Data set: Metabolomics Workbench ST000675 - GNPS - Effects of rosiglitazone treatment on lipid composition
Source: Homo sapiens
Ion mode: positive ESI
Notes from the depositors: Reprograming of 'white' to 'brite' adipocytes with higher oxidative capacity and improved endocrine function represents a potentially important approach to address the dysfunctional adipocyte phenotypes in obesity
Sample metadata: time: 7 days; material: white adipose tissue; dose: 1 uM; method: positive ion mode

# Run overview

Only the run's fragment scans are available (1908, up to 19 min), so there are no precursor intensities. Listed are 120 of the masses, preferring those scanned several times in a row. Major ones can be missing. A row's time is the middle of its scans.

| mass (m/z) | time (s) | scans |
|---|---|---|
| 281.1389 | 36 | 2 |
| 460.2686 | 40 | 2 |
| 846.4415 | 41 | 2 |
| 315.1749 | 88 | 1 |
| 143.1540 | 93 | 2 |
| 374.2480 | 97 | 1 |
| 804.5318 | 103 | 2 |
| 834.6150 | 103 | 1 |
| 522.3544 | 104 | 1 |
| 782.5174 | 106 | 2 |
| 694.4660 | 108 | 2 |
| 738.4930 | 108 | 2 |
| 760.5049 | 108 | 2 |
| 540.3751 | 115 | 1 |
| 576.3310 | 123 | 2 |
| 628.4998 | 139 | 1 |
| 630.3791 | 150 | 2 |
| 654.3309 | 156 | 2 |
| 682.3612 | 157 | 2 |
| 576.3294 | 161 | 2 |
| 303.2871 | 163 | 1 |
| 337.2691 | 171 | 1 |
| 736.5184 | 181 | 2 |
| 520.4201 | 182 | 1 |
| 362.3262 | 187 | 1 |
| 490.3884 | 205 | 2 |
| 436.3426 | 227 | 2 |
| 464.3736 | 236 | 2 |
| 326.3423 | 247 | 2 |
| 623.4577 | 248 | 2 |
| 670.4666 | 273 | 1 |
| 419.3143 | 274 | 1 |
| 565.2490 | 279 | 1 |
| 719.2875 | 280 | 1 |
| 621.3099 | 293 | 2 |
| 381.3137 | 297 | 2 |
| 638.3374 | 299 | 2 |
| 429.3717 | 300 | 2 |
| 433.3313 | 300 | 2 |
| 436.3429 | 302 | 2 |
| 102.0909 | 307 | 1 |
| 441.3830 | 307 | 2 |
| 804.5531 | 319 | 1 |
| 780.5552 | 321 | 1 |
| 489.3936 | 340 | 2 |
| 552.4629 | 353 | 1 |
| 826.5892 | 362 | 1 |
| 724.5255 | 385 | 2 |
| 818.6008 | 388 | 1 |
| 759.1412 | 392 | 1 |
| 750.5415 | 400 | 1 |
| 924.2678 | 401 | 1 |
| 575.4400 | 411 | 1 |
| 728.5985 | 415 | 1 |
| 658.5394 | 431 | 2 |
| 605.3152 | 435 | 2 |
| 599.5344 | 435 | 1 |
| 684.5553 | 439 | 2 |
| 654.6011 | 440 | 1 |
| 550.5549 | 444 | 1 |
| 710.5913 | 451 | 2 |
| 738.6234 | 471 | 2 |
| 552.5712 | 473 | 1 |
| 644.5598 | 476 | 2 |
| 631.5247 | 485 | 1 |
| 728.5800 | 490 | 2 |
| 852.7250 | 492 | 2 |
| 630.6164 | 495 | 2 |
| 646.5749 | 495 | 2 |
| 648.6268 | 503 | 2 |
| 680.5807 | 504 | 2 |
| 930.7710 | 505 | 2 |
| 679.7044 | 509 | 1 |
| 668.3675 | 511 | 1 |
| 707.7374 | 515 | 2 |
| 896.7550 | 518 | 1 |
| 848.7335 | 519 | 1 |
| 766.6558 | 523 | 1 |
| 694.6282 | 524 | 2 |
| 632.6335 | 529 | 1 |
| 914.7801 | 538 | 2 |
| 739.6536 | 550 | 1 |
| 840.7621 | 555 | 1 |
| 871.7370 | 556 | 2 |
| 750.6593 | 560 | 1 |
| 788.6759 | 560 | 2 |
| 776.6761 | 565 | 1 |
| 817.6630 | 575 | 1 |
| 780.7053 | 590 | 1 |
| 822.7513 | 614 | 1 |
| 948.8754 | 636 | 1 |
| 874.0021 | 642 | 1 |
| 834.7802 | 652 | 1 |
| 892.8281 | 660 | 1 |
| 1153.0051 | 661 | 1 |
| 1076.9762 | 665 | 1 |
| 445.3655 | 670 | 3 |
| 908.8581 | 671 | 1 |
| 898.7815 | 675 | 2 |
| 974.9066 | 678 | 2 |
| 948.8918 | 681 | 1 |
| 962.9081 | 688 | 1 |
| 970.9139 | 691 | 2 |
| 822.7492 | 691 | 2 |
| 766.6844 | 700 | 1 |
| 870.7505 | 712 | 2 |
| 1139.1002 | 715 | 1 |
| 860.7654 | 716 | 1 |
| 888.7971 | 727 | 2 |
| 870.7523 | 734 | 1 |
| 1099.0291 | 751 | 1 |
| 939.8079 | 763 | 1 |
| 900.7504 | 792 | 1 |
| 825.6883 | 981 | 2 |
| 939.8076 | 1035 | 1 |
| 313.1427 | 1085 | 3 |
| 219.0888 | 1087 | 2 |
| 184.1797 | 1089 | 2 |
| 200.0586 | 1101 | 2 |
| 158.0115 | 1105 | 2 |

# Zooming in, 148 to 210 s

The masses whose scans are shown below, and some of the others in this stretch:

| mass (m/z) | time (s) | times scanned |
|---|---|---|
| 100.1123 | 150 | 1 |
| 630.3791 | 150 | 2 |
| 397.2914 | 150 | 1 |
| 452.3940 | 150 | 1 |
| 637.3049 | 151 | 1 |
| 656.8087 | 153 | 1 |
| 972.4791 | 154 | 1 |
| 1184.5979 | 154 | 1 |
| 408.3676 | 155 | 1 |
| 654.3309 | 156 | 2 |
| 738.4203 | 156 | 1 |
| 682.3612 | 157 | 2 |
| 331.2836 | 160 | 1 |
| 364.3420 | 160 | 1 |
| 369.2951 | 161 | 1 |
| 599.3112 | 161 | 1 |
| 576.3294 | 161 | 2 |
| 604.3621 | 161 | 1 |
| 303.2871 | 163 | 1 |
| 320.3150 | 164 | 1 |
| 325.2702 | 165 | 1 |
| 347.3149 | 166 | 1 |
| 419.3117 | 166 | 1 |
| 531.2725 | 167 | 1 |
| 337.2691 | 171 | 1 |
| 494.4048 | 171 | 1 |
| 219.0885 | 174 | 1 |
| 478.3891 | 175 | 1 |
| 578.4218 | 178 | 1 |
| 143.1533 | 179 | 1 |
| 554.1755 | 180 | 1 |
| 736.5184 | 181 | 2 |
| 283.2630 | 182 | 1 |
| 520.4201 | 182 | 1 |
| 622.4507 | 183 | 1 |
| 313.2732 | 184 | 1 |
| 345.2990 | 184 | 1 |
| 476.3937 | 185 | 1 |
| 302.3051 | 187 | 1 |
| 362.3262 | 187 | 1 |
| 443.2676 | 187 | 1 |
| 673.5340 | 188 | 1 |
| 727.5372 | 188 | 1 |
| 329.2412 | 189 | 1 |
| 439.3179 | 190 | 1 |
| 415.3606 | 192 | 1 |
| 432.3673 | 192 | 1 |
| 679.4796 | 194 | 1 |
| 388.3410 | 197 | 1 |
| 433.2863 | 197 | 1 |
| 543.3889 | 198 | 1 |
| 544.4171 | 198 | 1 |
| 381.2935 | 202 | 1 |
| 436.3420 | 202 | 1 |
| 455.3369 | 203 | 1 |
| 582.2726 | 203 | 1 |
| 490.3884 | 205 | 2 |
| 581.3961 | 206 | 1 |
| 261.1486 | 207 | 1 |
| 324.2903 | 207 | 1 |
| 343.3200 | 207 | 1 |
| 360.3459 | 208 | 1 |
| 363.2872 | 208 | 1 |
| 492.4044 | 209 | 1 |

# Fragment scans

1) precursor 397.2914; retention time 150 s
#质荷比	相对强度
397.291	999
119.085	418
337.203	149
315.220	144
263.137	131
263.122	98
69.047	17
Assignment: The ion is C21H42NaO5+. Another ion of the same compound would help confirm this.

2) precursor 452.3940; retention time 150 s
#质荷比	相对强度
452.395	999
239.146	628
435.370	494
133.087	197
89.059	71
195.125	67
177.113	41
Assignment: Mass differences fit NH3 to 435.370. Ion C24H54NO6+, likely [M+NH4]+ of C24H50O6; structure open. Class: Organooxygen compounds.
Ranked candidates for C24H50O6 [M+NH4]+: CCCCCCCCCCCCCCOCCOCCOCCOCCOCCO: 0.43; CCCCCCCCCCCCC(C)OCCOCCOCCOCCOCCO (in silico): 0.05; none of these: 0.52

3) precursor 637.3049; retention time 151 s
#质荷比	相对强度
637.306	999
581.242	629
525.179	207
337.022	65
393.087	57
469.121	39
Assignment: Mass differences fit C4H8 to 581.242. Tentative composition C33H51O8P2+. Another ion of the same compound would help confirm this.

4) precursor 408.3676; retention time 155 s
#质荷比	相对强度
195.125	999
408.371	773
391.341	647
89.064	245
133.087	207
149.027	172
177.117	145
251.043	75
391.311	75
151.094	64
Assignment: Mass differences fit NH3 to 391.341. [M+NH4]+ of C22H46O5; a weak lead is 2-[2-[2-(2-tetradecoxyethoxy)ethoxy]ethoxy]ethanol, CCCCCCCCCCCCCCOCCOCCOCCOCCO or something close to it.

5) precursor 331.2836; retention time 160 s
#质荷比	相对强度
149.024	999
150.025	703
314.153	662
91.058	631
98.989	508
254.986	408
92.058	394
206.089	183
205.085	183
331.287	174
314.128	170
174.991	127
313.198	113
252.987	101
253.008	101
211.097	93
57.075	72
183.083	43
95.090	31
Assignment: The ion is C19H39O4+. Some main peaks are unassigned, so the spectrum may be mixed.

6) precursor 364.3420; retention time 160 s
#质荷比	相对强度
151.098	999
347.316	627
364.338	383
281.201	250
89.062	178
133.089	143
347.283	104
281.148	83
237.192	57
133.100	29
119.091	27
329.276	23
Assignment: Mass differences fit NH3 to 347.316. [M+NH4]+ of C20H42O4; a weak lead is 2-[2-(2-tetradecoxyethoxy)ethoxy]ethanol, CCCCCCCCCCCCCCOCCOCCOCCO or something close to it. Class: Organooxygen compounds.

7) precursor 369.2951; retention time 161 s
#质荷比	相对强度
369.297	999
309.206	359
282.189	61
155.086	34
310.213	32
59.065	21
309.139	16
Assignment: Appears at about the same time as scan 6, and the two masses fit one molecule, C20H42O4, as [M+NH4]+ there and [M+Na]+ here. The ion is then C20H42NaO4+.

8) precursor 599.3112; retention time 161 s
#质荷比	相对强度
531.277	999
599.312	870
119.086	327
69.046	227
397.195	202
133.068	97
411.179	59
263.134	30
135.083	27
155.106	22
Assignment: Fragments with one fitting formula: 119.086 C9H11+, 69.046 C3H5N2+. No formula scored well. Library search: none.

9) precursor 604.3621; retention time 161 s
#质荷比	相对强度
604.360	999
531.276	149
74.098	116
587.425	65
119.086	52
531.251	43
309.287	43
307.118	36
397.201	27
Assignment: Fragments with one fitting formula: 119.086 C9H11+, 74.098 C4H12N+. No formula scored well. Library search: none.

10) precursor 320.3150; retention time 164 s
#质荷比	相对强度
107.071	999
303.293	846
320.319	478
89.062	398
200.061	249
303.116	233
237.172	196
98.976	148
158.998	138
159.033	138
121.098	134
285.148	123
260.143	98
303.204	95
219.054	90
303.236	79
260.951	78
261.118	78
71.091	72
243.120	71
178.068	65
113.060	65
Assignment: [M+NH4]+ of C18H38O3; a weak lead is 2-(2-tetradecoxyethoxy)ethanol, CCCCCCCCCCCCCCOCCOCCO or something close to it. A better scan would help confirm this.

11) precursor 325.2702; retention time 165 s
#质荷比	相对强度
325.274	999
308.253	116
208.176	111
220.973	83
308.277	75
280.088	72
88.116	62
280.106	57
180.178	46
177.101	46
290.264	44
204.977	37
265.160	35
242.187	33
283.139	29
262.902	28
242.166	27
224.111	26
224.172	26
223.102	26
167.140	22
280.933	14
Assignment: Appears at about the same time as scan 10, and together they fit one molecule, C18H38O3, as [M+NH4]+ there and [M+Na]+ here. The ion is then C18H38NaO3+.

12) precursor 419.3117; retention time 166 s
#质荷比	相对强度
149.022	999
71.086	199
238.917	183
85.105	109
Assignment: Tentative composition C26H43O4+.

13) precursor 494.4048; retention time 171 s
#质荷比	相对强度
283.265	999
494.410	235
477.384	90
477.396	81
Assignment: Tentative composition C26H56NO7+. A better scan would help confirm this. Some main peaks are unassigned, so the spectrum may be mixed.

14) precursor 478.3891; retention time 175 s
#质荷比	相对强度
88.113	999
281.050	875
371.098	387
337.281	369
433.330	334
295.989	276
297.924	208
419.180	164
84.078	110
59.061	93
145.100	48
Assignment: Tentative composition C29H52NO4+. A better scan would help confirm this.

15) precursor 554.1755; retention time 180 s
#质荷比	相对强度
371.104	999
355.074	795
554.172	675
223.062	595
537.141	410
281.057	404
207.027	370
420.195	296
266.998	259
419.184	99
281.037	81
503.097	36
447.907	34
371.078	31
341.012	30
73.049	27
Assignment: Reads as siloxane background ion.

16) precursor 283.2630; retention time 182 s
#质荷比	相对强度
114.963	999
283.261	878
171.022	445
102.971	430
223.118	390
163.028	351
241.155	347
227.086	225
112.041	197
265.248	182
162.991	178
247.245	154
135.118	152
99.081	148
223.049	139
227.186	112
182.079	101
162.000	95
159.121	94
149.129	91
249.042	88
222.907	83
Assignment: Mass differences fit 2 H2O to 247.245. No formula scored well. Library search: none.

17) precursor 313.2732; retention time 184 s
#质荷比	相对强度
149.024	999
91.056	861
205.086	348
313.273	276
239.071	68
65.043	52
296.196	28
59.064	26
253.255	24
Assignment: Tentative composition C19H37O3+. Possibly formed in the source.

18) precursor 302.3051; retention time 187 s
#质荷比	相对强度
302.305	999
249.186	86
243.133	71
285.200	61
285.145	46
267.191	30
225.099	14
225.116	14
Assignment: Tentative composition C18H40NO2+.

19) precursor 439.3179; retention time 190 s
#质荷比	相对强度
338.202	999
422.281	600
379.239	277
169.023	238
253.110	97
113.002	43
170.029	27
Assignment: Tentative composition C22H48O6P+.

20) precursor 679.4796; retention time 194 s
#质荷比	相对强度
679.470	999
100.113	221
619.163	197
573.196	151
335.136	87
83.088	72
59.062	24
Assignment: Fragments with one fitting formula: 100.113 C6H14N+, 59.062 C2H7N2+. No formula scored well. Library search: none.

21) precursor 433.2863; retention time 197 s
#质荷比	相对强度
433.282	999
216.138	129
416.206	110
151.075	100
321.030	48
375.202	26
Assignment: Ion C28H37N2O2+, likely [M+H]+ of C28H36N2O2; structure open. A better scan would help confirm this.
Ranked candidates for C28H36N2O2 [M+H]+: CCOc1ccc2c(c1)C(C)=CC(C)(C)N2c1cc(OCC)cc2c1NC(C)(C)C=C2C: 0.39; none of these: 0.61

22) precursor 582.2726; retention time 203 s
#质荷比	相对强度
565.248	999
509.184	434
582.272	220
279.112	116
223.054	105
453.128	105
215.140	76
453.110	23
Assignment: Mass differences fit NH3 to 565.248. Tentative composition C29H46NO7P2+.

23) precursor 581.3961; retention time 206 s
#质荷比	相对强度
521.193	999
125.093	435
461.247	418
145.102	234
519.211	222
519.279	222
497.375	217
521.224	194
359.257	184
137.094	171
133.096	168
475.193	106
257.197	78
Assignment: Fragments with one fitting formula: 145.102 C11H13+, 133.096 C5H13N2O2+. No formula scored well. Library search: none.

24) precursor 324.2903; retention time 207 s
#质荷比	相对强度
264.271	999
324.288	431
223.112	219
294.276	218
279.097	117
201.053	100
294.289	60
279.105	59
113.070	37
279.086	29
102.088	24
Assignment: Mass differences fit C2H4O2 to 264.271. A weak lead: Cer 20:1;O2, C20H39NO3, [M+H-H2O]+.

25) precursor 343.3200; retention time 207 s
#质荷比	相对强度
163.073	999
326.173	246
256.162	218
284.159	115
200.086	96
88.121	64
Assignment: Tentative composition C21H43O3+. Another ion of the same compound would help confirm this.

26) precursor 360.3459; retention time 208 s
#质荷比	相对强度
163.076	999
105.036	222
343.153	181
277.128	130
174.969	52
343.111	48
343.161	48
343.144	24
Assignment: The ion is C21H46NO3+. A better scan would help confirm this.

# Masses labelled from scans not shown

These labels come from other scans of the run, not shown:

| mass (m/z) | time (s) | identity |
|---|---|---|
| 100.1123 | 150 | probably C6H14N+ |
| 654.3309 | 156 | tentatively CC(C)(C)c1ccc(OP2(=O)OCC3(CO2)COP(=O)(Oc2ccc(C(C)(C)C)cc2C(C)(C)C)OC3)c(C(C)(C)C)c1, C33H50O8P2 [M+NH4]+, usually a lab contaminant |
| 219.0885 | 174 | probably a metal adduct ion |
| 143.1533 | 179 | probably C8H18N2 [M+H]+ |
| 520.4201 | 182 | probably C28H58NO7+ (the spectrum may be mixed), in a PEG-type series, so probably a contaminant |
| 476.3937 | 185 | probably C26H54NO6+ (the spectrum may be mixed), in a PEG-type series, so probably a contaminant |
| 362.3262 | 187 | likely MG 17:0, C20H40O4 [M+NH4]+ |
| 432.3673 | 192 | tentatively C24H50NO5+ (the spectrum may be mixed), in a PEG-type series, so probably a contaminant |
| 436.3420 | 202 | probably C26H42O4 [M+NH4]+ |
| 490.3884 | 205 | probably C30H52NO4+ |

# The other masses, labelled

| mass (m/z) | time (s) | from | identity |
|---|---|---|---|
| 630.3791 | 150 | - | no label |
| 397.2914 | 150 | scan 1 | probably C21H42NaO5+ |
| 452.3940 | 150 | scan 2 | probably C24H50O6 [M+NH4]+ |
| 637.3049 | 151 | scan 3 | tentatively C33H51O8P2+ |
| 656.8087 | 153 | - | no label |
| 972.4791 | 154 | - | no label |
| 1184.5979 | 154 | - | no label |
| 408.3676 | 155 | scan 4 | tentatively 2-[2-[2-(2-tetradecoxyethoxy)ethoxy]ethoxy]ethanol or an isomer, C22H46O5 [M+NH4]+, usually a lab contaminant |
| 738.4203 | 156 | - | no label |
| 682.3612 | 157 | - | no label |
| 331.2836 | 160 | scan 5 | probably C19H39O4+ (the spectrum may be mixed) |
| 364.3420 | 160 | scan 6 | tentatively 2-[2-(2-tetradecoxyethoxy)ethoxy]ethanol or an isomer, C20H42O4 [M+NH4]+, usually a lab contaminant |
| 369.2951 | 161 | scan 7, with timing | probably [M+Na]+ of the molecule that gives 364.3420 (tentatively 2-[2-(2-tetradecoxyethoxy)ethoxy]ethanol or an isomer), usually a lab contaminant |
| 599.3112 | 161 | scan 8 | no label |
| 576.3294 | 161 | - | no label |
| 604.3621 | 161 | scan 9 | no label |
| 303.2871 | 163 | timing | probably [M+H]+ of the molecule that gives 320.3150 (tentatively 2-(2-tetradecoxyethoxy)ethanol or an isomer), usually a lab contaminant |
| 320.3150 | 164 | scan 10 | tentatively 2-(2-tetradecoxyethoxy)ethanol or an isomer, C18H38O3 [M+NH4]+, usually a lab contaminant |
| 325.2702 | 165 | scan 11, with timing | probably [M+Na]+ of the molecule that gives 320.3150 (tentatively 2-(2-tetradecoxyethoxy)ethanol or an isomer), usually a lab contaminant |
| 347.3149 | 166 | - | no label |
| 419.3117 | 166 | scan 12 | tentatively C26H43O4+ |
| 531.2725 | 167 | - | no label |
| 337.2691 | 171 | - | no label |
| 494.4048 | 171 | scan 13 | tentatively C26H56NO7+ (the spectrum may be mixed) |
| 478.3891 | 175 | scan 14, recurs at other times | tentatively C29H52NO4+ (perhaps background, or a peak's tail) |
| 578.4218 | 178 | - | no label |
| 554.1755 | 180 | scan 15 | probably a siloxane background ion |
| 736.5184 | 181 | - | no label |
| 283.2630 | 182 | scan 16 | no label |
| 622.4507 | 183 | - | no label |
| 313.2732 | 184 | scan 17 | tentatively C19H37O3+ |
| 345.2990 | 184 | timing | probably [M+H]+ of the molecule that gives 362.3262 (likely MG 17:0) |
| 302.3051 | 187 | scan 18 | tentatively C18H40NO2+ |
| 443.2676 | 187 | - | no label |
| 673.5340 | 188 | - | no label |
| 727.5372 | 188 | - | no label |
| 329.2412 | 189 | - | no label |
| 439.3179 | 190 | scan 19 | tentatively C22H48O6P+ |
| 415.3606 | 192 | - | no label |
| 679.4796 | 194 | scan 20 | no label |
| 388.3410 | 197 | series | probably a PEG-type polymer or detergent, in a series 44.026 Da apart in neutral mass |
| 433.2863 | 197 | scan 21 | probably C28H36N2O2 [M+H]+ |
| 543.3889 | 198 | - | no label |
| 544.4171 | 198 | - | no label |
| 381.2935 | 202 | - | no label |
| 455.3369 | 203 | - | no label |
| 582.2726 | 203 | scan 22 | tentatively C29H46NO7P2+ |
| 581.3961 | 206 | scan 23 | no label |
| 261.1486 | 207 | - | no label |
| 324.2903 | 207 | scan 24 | tentatively Cer 20:1;O2, C20H39NO3 [M+H-H2O]+ |
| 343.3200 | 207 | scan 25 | tentatively C21H43O3+ |
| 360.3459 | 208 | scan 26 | probably C21H46NO3+ |
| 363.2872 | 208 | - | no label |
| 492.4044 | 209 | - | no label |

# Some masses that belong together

- At 160 s, 2 masses probably come from one molecule, tentatively 2-[2-(2-tetradecoxyethoxy)ethoxy]ethanol or an isomer (C20H42O4), usually a lab contaminant: 364.3420 [M+NH4]+ and 369.2951 [M+Na]+.
- At 164 s, 3 masses probably come from one molecule, tentatively 2-(2-tetradecoxyethoxy)ethanol or an isomer (C18H38O3), usually a lab contaminant: 320.3150 [M+NH4]+, 303.2871 [M+H]+ and 325.2702 [M+Na]+.
- At 187 s, 2 masses probably come from one molecule, likely MG 17:0 (C20H40O4): 362.3262 [M+NH4]+ and 345.2990 [M+H]+.